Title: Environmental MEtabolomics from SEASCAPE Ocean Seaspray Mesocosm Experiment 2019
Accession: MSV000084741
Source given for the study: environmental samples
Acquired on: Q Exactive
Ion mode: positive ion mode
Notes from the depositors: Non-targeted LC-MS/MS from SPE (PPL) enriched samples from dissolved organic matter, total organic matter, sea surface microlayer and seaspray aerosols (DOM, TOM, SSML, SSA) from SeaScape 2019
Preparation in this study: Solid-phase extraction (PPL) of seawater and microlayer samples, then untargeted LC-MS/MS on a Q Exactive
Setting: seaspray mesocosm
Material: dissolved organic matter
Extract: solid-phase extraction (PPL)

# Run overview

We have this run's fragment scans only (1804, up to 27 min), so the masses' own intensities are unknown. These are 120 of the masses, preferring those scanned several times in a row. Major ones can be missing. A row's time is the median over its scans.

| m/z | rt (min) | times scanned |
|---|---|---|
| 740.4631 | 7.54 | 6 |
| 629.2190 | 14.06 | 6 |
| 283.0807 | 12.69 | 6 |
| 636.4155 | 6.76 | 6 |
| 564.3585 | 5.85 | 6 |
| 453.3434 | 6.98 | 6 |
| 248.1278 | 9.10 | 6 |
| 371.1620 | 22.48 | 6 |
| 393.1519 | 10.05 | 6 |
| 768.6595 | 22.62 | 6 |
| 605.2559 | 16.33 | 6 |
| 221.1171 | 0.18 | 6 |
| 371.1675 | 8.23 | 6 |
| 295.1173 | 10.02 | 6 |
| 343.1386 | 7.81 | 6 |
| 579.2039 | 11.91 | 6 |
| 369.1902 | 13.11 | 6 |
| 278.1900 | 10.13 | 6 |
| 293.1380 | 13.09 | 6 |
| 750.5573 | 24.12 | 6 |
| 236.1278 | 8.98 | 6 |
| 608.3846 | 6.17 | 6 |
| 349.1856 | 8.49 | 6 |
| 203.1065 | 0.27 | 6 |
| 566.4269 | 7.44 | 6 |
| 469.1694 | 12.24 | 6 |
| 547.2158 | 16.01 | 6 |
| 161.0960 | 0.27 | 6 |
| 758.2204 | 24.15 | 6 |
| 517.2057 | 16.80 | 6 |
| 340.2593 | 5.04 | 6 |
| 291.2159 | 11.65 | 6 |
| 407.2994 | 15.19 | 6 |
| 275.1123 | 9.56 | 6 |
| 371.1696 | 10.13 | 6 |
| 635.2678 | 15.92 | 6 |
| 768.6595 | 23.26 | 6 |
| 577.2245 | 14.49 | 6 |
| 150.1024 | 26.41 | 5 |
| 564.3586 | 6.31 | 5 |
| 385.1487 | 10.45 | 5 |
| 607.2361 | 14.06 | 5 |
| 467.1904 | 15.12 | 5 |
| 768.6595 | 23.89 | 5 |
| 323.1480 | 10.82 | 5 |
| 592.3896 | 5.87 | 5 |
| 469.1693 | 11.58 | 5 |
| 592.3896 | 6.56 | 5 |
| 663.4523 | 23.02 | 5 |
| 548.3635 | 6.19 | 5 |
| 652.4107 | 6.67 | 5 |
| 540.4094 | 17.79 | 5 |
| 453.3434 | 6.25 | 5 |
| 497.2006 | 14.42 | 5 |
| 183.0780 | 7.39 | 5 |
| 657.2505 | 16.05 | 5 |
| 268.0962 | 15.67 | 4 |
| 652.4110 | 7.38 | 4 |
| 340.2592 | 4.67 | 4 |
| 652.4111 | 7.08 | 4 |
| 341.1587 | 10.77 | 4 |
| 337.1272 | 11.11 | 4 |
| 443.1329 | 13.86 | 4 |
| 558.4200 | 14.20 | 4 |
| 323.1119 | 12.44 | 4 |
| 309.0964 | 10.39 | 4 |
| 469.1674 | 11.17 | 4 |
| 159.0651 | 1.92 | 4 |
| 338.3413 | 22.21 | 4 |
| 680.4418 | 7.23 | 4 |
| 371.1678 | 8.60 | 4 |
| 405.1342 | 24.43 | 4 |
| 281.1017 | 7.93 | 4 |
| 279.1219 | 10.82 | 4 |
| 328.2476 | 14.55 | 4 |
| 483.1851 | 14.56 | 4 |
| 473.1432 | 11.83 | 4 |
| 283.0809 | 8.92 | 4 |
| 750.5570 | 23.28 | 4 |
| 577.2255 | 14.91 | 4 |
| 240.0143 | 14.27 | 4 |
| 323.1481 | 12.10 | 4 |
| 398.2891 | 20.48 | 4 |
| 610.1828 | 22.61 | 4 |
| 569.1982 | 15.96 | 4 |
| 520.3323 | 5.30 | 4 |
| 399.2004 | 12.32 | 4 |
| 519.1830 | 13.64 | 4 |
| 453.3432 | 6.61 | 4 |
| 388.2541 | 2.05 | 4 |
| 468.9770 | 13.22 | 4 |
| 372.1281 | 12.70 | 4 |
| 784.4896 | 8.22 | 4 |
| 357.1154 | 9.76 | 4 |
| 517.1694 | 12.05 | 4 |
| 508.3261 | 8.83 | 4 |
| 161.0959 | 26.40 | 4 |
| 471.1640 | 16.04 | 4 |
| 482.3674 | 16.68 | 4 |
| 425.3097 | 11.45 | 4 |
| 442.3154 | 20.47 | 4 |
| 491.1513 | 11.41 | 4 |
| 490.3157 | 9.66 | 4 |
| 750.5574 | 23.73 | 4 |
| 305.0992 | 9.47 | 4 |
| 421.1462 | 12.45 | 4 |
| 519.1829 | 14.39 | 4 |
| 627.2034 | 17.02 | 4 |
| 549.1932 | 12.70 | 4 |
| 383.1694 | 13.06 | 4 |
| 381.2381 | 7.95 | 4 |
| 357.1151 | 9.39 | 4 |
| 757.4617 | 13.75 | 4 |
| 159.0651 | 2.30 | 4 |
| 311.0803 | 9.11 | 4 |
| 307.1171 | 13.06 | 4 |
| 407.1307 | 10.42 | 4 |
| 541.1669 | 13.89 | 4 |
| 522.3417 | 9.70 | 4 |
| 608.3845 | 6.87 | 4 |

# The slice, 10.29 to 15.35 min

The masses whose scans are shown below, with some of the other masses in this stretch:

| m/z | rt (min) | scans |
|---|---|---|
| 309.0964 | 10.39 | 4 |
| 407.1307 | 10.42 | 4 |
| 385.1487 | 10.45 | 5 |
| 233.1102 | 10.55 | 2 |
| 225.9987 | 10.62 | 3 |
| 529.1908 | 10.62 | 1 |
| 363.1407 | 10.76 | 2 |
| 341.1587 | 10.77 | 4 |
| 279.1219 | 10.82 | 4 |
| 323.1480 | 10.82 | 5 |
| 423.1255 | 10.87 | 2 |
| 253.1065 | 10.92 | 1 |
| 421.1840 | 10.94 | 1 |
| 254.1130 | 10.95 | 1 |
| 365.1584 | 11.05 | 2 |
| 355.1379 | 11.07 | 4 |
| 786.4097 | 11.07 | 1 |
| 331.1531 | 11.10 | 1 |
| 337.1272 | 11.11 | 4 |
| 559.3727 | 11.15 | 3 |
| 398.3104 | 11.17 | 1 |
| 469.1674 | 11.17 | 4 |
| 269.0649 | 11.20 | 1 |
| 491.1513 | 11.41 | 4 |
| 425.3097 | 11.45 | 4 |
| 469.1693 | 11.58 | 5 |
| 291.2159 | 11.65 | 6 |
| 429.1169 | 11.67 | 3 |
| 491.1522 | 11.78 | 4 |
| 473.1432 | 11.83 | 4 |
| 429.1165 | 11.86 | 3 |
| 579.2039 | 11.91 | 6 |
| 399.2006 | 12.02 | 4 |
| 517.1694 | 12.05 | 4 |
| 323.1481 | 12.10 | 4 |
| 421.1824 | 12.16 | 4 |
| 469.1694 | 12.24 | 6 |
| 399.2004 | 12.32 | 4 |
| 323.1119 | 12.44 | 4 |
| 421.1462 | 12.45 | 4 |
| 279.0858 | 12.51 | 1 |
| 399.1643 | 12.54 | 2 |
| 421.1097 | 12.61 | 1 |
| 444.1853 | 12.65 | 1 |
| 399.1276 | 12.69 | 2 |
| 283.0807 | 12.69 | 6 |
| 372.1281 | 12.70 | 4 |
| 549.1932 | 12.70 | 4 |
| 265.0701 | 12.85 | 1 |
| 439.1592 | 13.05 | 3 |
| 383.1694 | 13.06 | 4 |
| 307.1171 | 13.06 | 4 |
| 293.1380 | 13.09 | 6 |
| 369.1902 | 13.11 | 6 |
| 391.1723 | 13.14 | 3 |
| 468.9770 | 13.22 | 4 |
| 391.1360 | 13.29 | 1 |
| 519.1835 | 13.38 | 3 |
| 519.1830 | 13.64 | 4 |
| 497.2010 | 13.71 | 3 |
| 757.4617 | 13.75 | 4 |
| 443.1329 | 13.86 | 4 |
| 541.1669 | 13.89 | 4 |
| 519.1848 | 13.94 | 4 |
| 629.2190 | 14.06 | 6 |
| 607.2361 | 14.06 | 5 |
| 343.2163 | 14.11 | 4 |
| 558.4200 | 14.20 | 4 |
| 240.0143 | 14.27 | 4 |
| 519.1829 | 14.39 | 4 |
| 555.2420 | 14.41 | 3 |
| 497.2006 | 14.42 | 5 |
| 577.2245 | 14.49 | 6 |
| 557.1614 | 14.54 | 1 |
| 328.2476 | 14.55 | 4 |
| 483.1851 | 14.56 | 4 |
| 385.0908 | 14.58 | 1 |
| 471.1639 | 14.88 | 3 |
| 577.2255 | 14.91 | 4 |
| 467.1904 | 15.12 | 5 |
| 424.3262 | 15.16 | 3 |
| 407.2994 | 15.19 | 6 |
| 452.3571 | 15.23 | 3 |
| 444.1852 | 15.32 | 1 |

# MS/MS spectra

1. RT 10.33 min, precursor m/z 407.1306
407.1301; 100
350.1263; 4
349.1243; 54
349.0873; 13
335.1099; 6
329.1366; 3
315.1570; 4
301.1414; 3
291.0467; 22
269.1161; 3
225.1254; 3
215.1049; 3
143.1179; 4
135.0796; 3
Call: Best ion formula, uncertain: C18H24NaO9+. Estimated probability 0.69.
Assigned peaks: 135.0796 = C9H11O+; 225.1254 = C14H18NaO+ (C4H6O8 lost); 269.1161 = C17H17O3+; 291.0467 = C12H12NaO7+ (C6H12O2 lost); 301.1414 = C16H22NaO4+ (C2H2O5 lost); 335.1099 = C15H20NaO7+ (C3H4O2 lost); 349.1243 = C16H22NaO7+ (C2H2O2 lost); 407.1301 = precursor

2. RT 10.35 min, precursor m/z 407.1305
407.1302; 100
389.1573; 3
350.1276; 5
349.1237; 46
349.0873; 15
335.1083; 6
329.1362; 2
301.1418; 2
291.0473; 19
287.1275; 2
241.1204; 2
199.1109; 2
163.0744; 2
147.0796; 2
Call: Best ion formula, uncertain: C18H24NaO9+.

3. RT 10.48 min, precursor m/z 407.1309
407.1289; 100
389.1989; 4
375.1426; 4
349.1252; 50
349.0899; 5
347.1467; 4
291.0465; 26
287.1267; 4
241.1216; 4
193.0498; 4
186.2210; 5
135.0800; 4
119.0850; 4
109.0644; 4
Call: Best ion formula, uncertain: C18H24NaO9+. A better scan would help confirm this. Estimated probability 0.72.
Assigned peaks: 109.0644 = C7H9O+; 119.0850 = C9H11+; 135.0800 = C9H11O+; 193.0498 = C10H9O4+; 241.1216 = C16H17O2+; 287.1267 = C17H19O4+; 291.0465 = C12H12NaO7+ (C6H12O2 lost); 349.1252 = C16H22NaO7+ (C2H2O2 lost); 407.1289 = precursor

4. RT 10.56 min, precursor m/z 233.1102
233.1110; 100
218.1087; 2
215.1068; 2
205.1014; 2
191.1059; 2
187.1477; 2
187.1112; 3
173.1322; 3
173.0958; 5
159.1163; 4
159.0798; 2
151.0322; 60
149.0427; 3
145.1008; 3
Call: [M+H]+ of C13H16N2S; a weak lead is N-Cyclohexyl-1,3-benzothiazol-2-amine, c1ccc2sc(NC3CCCCC3)nc2c1 or something close to it. A better scan would help confirm this. Estimated probability 0.54.
Structure candidates for C13H16N2S [M+H]+, most likely first: N-Cyclohexyl-1,3-benzothiazol-2-amine, c1ccc2sc(NC3CCCCC3)nc2c1 0.31; 3-cyclohexyl-1H-benzimidazole-2-thione, S=c1[nH]c2ccccc2n1C1CCCCC1 0.03; something else 0.66
Assigned peaks: 145.1008 = C11H13+ (C2H4N2S lost); 151.0322 = C7H7N2S+ (C6H10 lost); 159.1163 = C12H15+ (CH2N2S lost); 173.1322 = C13H17+ (N2S lost); 233.1110 = precursor

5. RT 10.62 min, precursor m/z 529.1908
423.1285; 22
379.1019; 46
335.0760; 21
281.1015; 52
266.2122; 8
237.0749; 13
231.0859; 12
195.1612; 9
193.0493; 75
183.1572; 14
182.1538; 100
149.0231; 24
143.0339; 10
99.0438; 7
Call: Likely formula C24H32O13 ([M+H]+, ion C24H33O13+). Estimated probability 0.80.
Assigned peaks: 99.0438 = C5H7O2+; 143.0339 = C6H7O4+; 149.0231 = C8H5O3+; 193.0493 = C10H9O4+; 231.0859 = C10H15O6+; 237.0749 = C12H13O5+; 281.1015 = C14H17O6+; 335.0760 = C16H15O8+ (C8H18O5 lost); 379.1019 = C18H19O9+ (C6H14O4 lost); 423.1285 = C20H23O10+ (C4H10O3 lost)

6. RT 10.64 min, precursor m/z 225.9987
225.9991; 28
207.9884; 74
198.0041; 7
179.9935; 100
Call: Likely 2-(1,3-benzothiazol-2-ylsulfanyl)acetic acid, O=C(O)CSc1nc2ccccc2s1 (C9H7NO2S2, [M+H]+). Estimated probability 0.79. Likely class: Benzothiazoles.
Structure candidates for C9H7NO2S2 [M+H]+, most likely first: 2-(1,3-benzothiazol-2-ylsulfanyl)acetic acid, O=C(O)CSc1nc2ccccc2s1 0.79; something else 0.21
Assigned peaks: 179.9935 = C8H6NS2+ (CH2O2 lost); 198.0041 = C8H8NOS2+ (CO lost); 207.9884 = C9H6NOS2+ (H2O lost); 225.9991 = precursor

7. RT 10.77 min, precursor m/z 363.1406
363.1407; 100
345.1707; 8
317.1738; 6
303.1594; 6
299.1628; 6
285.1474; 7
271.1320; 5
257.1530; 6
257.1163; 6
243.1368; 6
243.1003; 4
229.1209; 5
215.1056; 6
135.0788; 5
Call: Best ion formula, uncertain: C17H24NaO7+. Estimated probability 0.59.
Structure candidates for C17H24O7 [M+Na]+, most likely first: NT 2 Toxin, CC(=O)OC1C(O)C2OC3C=C(C)C(O)CC3(CO)C1(C)C21CO1 0.06; CC(=O)OC1C(C(C)C)C(C(=O)O)C2(O)CCC3C(=O)OC1C32C 0.05; CC(=O)OC1CC(C)(O)C2(O)C=CC(O)C2(C)C2OC(=O)C(C)C12 0.04; something else 0.85
Assigned peaks: 215.1056 = C14H15O2+; 229.1209 = C15H17O2+; 243.1003 = C15H15O3+; 243.1368 = C16H19O2+; 257.1163 = C16H17O3+; 271.1320 = C17H19O3+; 363.1407 = precursor

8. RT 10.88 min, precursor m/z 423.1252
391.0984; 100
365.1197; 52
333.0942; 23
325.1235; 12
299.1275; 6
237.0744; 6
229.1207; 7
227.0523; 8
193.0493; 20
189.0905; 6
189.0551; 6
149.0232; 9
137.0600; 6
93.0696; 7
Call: Losses from the precursor: CH4O to 391.0984. Fragments with one fitting formula: 137.0600 C8H9O2+, 93.0696 C7H9+. No formula scored well. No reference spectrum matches.

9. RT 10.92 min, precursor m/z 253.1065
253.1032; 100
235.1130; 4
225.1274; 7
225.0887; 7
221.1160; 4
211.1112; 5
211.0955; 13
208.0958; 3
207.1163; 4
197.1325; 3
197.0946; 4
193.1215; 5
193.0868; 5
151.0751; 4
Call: Losses from the precursor: C2H2O to 211.0955. No formula scored well. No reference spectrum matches.

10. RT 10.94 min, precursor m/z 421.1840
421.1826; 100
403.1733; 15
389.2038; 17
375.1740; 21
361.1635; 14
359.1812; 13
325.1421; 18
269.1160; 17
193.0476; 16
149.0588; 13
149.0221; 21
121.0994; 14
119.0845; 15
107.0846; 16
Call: Best ion formula, uncertain: C22H29O8+. A better scan would help confirm this.

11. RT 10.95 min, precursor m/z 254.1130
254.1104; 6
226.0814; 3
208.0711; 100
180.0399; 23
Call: Likely formula C11H15N3O4 ([M+H]+, ion C11H16N3O4+). Estimated probability 0.75.
Structure candidates for C11H15N3O4 [M+H]+, most likely first: diethyl 2-[(1H-pyrazol-5-ylamino)methylidene]propanedioate, CCOC(=O)C(=CNc1ccn[nH]1)C(=O)OCC 0.06; diethyl 2,6-diaminopyridine-3,5-dicarboxylate, CCOC(=O)c1cc(C(=O)OCC)c(N)nc1N 0.05; something else 0.89
Assigned peaks: 180.0399 = C7H6N3O3+ (C4H10O lost); 208.0711 = C9H10N3O3+ (C2H6O lost); 254.1104 = precursor

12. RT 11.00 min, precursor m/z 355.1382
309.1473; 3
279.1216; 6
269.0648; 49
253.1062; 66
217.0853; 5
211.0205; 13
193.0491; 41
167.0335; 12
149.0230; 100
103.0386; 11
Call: Likely formula C17H22O8 ([M+H]+, ion C17H23O8+). Estimated probability 0.88. Likely class: Benzene and substituted derivatives.
Assigned peaks: 103.0386 = C4H7O3+; 149.0230 = C8H5O3+; 167.0335 = C8H7O4+ (C9H16O4 lost); 193.0491 = C10H9O4+ (C7H14O4 lost); 217.0853 = C13H13O3+ (C4H10O5 lost); 253.1062 = C13H17O5+ (C4H6O3 lost); 269.0648 = C12H13O7+ (C5H10O lost); 279.1216 = C15H19O5+ (C2H4O3 lost)

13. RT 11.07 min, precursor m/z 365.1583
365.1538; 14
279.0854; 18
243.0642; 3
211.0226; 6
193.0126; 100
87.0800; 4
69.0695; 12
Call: Best ion formula, uncertain: C19H25O7+. Estimated probability 0.83.
Assigned peaks: 69.0695 = C5H9+; 193.0126 = C9H5O5+ (C10H20O2 lost); 211.0226 = C9H7O6+ (C10H18O lost); 279.0854 = C14H15O6+ (C5H10O lost)

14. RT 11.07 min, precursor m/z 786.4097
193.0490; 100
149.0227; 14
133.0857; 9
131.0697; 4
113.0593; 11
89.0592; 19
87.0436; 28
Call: Best ion formula, uncertain: C35H64NO18+. Estimated probability 0.53.
Assigned peaks: 87.0436 = C4H7O2+; 89.0592 = C4H9O2+; 113.0593 = C6H9O2+; 131.0697 = C6H11O3+; 133.0857 = C6H13O3+; 149.0227 = C8H5O3+; 193.0490 = C10H9O4+

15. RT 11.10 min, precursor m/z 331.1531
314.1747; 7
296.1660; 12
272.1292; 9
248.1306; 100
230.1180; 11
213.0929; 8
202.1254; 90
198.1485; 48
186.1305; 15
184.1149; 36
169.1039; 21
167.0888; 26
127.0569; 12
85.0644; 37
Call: Fragments with one fitting formula: 85.0644 C5H9O+. No formula scored well. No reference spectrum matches.

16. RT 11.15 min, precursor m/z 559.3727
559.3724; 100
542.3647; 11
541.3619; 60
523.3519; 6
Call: Best ion formula, uncertain: C32H51N2O6+. Estimated probability 0.57.
Structure candidates for C32H50N2O6 [M+H]+, most likely first: CC1CC(C)CC(C)C(O)C(C#N)=CC=CCC(C2CCCC2C(=O)N2CCOCC2)OC(=O)CC(O)C(C)C1 0.12; CC1(C)CC(C(CC(=O)O)NC(=O)CON=C2C=C3CCC4C(CCC5(C)C4CCC5(C)O)C3(C)CC2)CCO1 0.04; something else 0.84
Assigned peaks: 523.3519 = C32H47N2O4+ (2 H2O lost); 541.3619 = C32H49N2O5+ (H2O lost); 559.3724 = precursor

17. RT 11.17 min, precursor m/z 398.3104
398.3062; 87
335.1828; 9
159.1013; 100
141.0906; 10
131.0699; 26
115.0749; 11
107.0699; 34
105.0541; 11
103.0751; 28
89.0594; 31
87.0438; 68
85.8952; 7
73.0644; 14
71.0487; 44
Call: Fragments with one fitting formula: 159.1013 C8H15O3+, 141.0906 C8H13O2+, 131.0699 C6H11O3+, 115.0749 C6H11O2+, 107.0699 C4H11O3+, 105.0541 C4H9O3+, 103.0751 C5H11O2+, 89.0594 C4H9O2+, 87.0438 C4H7O2+, 73.0644 C4H9O+, 71.0487 C4H7O+. Often a marker: 89.0594 (polyethylene glycol unit); isomers are possible. No formula scored well. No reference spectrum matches.

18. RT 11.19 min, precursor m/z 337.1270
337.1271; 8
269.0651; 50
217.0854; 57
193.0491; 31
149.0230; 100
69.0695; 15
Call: Comes out with scan 12, and the two masses fit one molecule, C17H22O8, as [M+H]+ there and [M+H-H2O]+ here. So this ion is probably C17H21O7+.
Assigned peaks: 69.0695 = C5H9+; 149.0230 = C8H5O3+ (C9H16O4 lost); 193.0491 = C10H9O4+ (C7H12O3 lost); 217.0854 = C13H13O3+ (C4H8O4 lost); 269.0651 = C12H13O7+ (C5H8 lost); 337.1271 = precursor

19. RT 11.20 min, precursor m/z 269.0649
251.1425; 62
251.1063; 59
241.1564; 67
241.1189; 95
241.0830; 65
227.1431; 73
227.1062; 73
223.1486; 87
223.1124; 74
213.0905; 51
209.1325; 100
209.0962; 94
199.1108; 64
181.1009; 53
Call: Best ion formula, uncertain: C12H13O7+. A better scan would help confirm this.

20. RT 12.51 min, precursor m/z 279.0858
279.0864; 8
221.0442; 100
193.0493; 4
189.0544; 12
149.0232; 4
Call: Ion formula C14H15O6+; adduct and structure open. Estimated probability 0.99. Likely class: Benzene and substituted derivatives.
Assigned peaks: 189.0544 = C11H9O3+ (C3H6O3 lost); 221.0442 = C11H9O5+ (C3H6O lost); 279.0864 = precursor

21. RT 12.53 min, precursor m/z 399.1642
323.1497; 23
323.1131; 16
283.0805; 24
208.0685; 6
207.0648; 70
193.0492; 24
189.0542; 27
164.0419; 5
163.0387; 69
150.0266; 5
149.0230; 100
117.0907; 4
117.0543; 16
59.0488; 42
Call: Best ion formula, uncertain: C19H27O9+. Estimated probability 0.75.
Assigned peaks: 59.0488 = C3H7O+; 117.0543 = C5H9O3+; 117.0907 = C6H13O2+; 149.0230 = C8H5O3+; 163.0387 = C9H7O3+; 189.0542 = C11H9O3+; 193.0492 = C10H9O4+; 207.0648 = C11H11O4+ (C8H16O5 lost); 283.0805 = C13H15O7+ (C6H12O2 lost); 323.1131 = C16H19O7+ (C3H8O2 lost)

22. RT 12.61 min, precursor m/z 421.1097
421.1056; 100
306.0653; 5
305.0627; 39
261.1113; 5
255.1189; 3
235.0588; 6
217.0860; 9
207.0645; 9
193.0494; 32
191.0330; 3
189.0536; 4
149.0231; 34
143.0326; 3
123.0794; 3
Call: No formula scored well. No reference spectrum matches.

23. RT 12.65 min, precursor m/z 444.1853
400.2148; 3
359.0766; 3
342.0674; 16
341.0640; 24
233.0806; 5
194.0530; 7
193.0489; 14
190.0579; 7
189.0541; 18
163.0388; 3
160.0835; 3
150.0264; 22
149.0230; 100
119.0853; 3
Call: Best ion formula, uncertain: C20H30NO10+. This ion alone may not settle the call. Estimated probability 0.54.
Assigned peaks: 149.0230 = C8H5O3+; 189.0541 = C11H9O3+; 193.0489 = C10H9O4+; 233.0806 = C13H13O4+

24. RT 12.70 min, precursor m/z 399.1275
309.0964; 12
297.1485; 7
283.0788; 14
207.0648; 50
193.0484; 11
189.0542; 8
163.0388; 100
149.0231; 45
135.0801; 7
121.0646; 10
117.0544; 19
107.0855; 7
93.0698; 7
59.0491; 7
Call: Likely formula C18H22O10 ([M+H]+, ion C18H23O10+). Estimated probability 0.91.
Assigned peaks: 59.0491 = C3H7O+; 93.0698 = C7H9+; 107.0855 = C8H11+; 117.0544 = C5H9O3+; 121.0646 = C8H9O+; 135.0801 = C9H11O+; 149.0231 = C8H5O3+; 163.0388 = C9H7O3+; 189.0542 = C11H9O3+; 193.0484 = C10H9O4+; 207.0648 = C11H11O4+ (C7H12O6 lost); 309.0964 = C15H17O7+ (C3H6O3 lost)

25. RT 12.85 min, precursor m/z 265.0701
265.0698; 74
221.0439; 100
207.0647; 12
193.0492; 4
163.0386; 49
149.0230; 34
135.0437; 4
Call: Ion formula C13H13O6+; adduct and structure open. Estimated probability 0.91.
Assigned peaks: 149.0230 = C8H5O3+ (C5H8O3 lost); 163.0386 = C9H7O3+ (C4H6O3 lost); 193.0492 = C10H9O4+ (C3H4O2 lost); 207.0647 = C11H11O4+ (C2H2O2 lost); 221.0439 = C11H9O5+ (C2H4O lost); 265.0698 = precursor

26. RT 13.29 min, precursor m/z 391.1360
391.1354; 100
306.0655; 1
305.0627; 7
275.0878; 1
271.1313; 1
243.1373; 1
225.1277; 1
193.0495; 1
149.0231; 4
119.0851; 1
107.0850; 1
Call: Likely formula C18H24O8 ([M+Na]+, ion C18H24NaO8+). Estimated probability 0.97.
Assigned peaks: 107.0850 = C8H11+; 119.0851 = C9H11+; 149.0231 = C8H5O3+; 193.0495 = C10H9O4+ (C8H15NaO4 lost); 225.1277 = C16H17O+; 243.1373 = C16H19O2+ (C2H5NaO6 lost); 271.1313 = C17H19O3+; 275.0878 = C13H16NaO5+ (C5H8O3 lost); 305.0627 = C13H14NaO7+ (C5H10O lost); 391.1354 = precursor

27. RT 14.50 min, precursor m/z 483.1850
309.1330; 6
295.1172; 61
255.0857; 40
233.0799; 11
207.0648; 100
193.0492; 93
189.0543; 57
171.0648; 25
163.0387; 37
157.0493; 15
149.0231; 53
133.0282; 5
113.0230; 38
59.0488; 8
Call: Best ion formula, uncertain: C23H31O11+. Estimated probability 0.82.
Assigned peaks: 59.0488 = C3H7O+; 113.0230 = C5H5O3+; 133.0282 = C8H5O2+; 149.0231 = C8H5O3+; 157.0493 = C7H9O4+; 163.0387 = C9H7O3+; 171.0648 = C8H11O4+; 189.0543 = C11H9O3+; 193.0492 = C10H9O4+; 207.0648 = C11H11O4+; 233.0799 = C13H13O4+; 255.0857 = C12H15O6+; 295.1172 = C15H19O6+ (C8H12O5 lost); 309.1330 = C16H21O6+ (C7H10O5 lost)

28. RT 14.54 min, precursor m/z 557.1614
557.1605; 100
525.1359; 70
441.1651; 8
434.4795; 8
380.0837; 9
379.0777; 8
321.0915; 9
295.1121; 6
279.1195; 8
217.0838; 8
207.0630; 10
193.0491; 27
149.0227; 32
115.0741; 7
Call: Likely formula C26H30O12 ([M+Na]+, ion C26H30NaO12+). Estimated probability 0.91.
Assigned peaks: 149.0227 = C8H5O3+; 193.0491 = C10H9O4+; 207.0630 = C9H12NaO4+; 217.0838 = C11H14NaO3+; 279.1195 = C13H20NaO5+; 295.1121 = C22H15O+; 321.0915 = C23H13O2+; 379.0777 = C19H16NaO7+ (C7H14O5 lost); 525.1359 = C25H26NaO11+ (CH4O lost); 557.1605 = precursor

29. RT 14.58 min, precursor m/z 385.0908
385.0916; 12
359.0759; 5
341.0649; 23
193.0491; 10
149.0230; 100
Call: Likely formula C20H16O8 ([M+H]+, ion C20H17O8+). Estimated probability 0.89.
Structure candidates for C20H16O8 [M+H]+, most likely first: O=C1OCCOC(=O)c2ccc(cc2)C(=O)OCCOC(=O)c2ccc1cc2 0.45; O=C1OCCOC(=O)c2cccc(c2)C(=O)OCCOC(=O)c2cccc1c2 0.09; O=C1OCCOC(=O)c2ccccc2C(=O)OCCOC(=O)c2ccccc21 0.04; something else 0.42
Assigned peaks: 149.0230 = C8H5O3+; 193.0491 = C10H9O4+ (C10H8O4 lost); 341.0649 = C18H13O7+ (C2H4O lost); 359.0759 = C18H15O8+ (C2H2 lost); 385.0916 = precursor

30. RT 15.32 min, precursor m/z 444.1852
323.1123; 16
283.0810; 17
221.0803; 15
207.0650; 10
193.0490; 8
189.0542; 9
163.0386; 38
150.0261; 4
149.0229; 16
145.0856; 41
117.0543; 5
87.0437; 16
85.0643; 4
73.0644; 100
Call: Likely formula C20H26O10 ([M+NH4]+, ion C20H30NO10+). Estimated probability 0.98.
Assigned peaks: 73.0644 = C4H9O+; 87.0437 = C4H7O2+; 117.0543 = C5H9O3+; 145.0856 = C7H13O3+; 149.0229 = C8H5O3+; 163.0386 = C9H7O3+; 189.0542 = C11H9O3+; 193.0490 = C10H9O4+; 207.0650 = C11H11O4+; 221.0803 = C12H13O4+; 283.0810 = C13H15O7+ (C7H15NO3 lost); 323.1123 = C16H19O7+ (C4H11NO3 lost)

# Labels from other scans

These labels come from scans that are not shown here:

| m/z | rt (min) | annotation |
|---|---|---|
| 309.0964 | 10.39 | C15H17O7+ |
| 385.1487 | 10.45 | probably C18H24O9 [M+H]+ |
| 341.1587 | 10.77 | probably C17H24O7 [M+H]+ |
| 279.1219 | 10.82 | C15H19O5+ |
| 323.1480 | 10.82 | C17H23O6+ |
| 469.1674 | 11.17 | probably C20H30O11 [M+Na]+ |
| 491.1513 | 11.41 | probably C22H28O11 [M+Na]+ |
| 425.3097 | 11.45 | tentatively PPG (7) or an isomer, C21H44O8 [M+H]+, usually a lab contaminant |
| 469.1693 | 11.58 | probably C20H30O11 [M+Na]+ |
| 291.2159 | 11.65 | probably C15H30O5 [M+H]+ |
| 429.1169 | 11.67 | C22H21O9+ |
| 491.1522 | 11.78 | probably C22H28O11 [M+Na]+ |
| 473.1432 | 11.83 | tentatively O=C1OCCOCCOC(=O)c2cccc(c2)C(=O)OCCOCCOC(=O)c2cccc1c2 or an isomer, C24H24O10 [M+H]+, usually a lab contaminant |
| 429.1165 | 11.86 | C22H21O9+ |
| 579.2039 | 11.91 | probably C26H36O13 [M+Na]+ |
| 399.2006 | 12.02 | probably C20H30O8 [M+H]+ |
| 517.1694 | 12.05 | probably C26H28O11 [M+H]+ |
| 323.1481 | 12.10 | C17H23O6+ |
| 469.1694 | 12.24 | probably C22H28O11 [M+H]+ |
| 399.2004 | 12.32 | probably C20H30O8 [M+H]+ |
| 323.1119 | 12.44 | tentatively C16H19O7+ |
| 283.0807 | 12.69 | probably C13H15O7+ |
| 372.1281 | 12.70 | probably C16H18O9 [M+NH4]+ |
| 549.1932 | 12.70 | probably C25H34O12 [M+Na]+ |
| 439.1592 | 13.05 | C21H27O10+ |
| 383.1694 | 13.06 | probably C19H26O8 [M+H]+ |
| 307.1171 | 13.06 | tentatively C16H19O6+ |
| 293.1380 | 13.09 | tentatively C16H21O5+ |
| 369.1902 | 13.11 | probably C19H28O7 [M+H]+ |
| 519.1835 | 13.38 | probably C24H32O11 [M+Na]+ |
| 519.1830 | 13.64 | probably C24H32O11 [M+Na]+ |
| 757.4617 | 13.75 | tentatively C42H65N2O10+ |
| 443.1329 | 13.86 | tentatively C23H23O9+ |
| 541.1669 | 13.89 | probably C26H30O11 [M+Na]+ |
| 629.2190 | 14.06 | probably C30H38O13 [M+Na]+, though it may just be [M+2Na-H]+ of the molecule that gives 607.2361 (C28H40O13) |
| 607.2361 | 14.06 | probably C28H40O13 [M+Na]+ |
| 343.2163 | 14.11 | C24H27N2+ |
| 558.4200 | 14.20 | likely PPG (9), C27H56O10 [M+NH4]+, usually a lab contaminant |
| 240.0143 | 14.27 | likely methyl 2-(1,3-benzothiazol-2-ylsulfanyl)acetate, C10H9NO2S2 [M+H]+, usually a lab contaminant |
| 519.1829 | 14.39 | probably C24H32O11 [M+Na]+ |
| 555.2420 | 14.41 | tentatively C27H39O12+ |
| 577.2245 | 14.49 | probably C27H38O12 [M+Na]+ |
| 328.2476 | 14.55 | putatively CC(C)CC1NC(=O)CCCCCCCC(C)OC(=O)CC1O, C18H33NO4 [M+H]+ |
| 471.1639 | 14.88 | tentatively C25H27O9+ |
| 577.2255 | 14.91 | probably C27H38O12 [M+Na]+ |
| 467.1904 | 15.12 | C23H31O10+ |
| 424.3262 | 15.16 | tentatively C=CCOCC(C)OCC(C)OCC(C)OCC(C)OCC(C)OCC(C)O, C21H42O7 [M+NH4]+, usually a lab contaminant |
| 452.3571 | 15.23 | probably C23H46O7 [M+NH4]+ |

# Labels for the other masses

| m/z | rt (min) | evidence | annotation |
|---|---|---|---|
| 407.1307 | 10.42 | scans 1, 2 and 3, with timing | probably [M+Na]+ of the molecule that gives 385.1487 (C18H24O9) |
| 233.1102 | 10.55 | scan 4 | tentatively N-Cyclohexyl-1,3-benzothiazol-2-amine or an isomer, C13H16N2S [M+H]+, usually a lab contaminant |
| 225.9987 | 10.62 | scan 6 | likely 2-(1,3-benzothiazol-2-ylsulfanyl)acetic acid, C9H7NO2S2 [M+H]+, usually a lab contaminant |
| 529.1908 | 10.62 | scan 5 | probably C24H32O13 [M+H]+ |
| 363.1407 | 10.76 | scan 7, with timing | probably [M+Na]+ of the molecule that gives 341.1587 (C17H24O7) |
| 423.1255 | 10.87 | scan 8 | not assigned |
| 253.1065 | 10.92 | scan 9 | not assigned |
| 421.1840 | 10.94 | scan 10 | tentatively C22H29O8+ |
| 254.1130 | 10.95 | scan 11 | probably C11H15N3O4 [M+H]+ |
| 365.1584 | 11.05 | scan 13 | tentatively C19H25O7+ |
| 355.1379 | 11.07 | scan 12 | probably C17H22O8 [M+H]+ |
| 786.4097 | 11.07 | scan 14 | tentatively C35H64NO18+ |
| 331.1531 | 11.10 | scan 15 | not assigned |
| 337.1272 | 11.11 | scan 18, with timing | probably [M+H-H2O]+ of the molecule that gives 355.1379 (C17H22O8) |
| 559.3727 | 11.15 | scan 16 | tentatively C32H51N2O6+ |
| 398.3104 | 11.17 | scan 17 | not assigned |
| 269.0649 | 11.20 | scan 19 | tentatively C12H13O7+ |
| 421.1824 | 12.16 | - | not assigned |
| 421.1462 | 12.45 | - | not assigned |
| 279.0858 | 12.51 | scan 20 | C14H15O6+ |
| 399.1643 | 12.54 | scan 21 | tentatively C19H27O9+ |
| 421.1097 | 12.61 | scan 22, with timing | probably [M+Na]+ of the molecule that gives 399.1276 (C18H22O10) |
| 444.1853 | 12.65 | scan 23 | tentatively C20H30NO10+ |
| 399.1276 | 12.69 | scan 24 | probably C18H22O10 [M+H]+ |
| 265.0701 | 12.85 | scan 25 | C13H13O6+ |
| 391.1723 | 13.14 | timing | probably [M+Na]+ of the molecule that gives 369.1902 (C19H28O7) |
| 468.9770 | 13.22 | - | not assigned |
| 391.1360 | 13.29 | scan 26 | probably C18H24O8 [M+Na]+ |
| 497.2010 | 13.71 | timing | probably [M+H]+ of the molecule that gives 519.1830 (C24H32O11) |
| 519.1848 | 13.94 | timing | probably [M+H]+ of the molecule that gives 541.1669 (C26H30O11) |
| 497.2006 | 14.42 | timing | probably [M+H]+ of the molecule that gives 519.1829 (C24H32O11) |
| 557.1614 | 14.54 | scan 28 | probably C26H30O12 [M+Na]+ |
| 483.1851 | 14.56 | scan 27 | tentatively C23H31O11+ |
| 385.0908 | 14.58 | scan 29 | probably C20H16O8 [M+H]+ |
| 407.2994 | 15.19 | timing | probably [M+H]+ of the molecule that gives 424.3262 (tentatively C=CCOCC(C)OCC(C)OCC(C)OCC(C)OCC(C)OCC(C)O), usually a lab contaminant |
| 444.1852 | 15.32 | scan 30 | probably C20H26O10 [M+NH4]+ |

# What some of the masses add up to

- At 10.45 min, 2 masses probably come from one molecule, C18H24O9: 385.1487 [M+H]+ and 407.1307 [M+Na]+.
- At 10.77 min, 2 masses probably come from one molecule, C17H24O7: 341.1587 [M+H]+ and 363.1407 [M+Na]+.
- At 11.07 min, 2 masses probably come from one molecule, C17H22O8: 355.1379 [M+H]+ and 337.1272 [M+H-H2O]+.
- At 12.69 min, 2 masses probably come from one molecule, C18H22O10: 399.1276 [M+H]+ and 421.1097 [M+Na]+.
- At 13.11 min, 2 masses probably come from one molecule, C19H28O7: 369.1902 [M+H]+ and 391.1723 [M+Na]+.
- At 13.64 min, 2 masses probably come from one molecule, C24H32O11: 519.1830 [M+Na]+ and 497.2010 [M+H]+.
- At 13.89 min, 2 masses probably come from one molecule, C26H30O11: 541.1669 [M+Na]+ and 519.1848 [M+H]+.
- At 14.39 min, 2 masses probably come from one molecule, C24H32O11: 519.1829 [M+Na]+ and 497.2006 [M+H]+.
- At 15.16 min, 2 masses probably come from one molecule, tentatively C=CCOCC(C)OCC(C)OCC(C)OCC(C)OCC(C)OCC(C)O (C21H42O7), usually a lab contaminant: 424.3262 [M+NH4]+ and 407.2994 [M+H]+.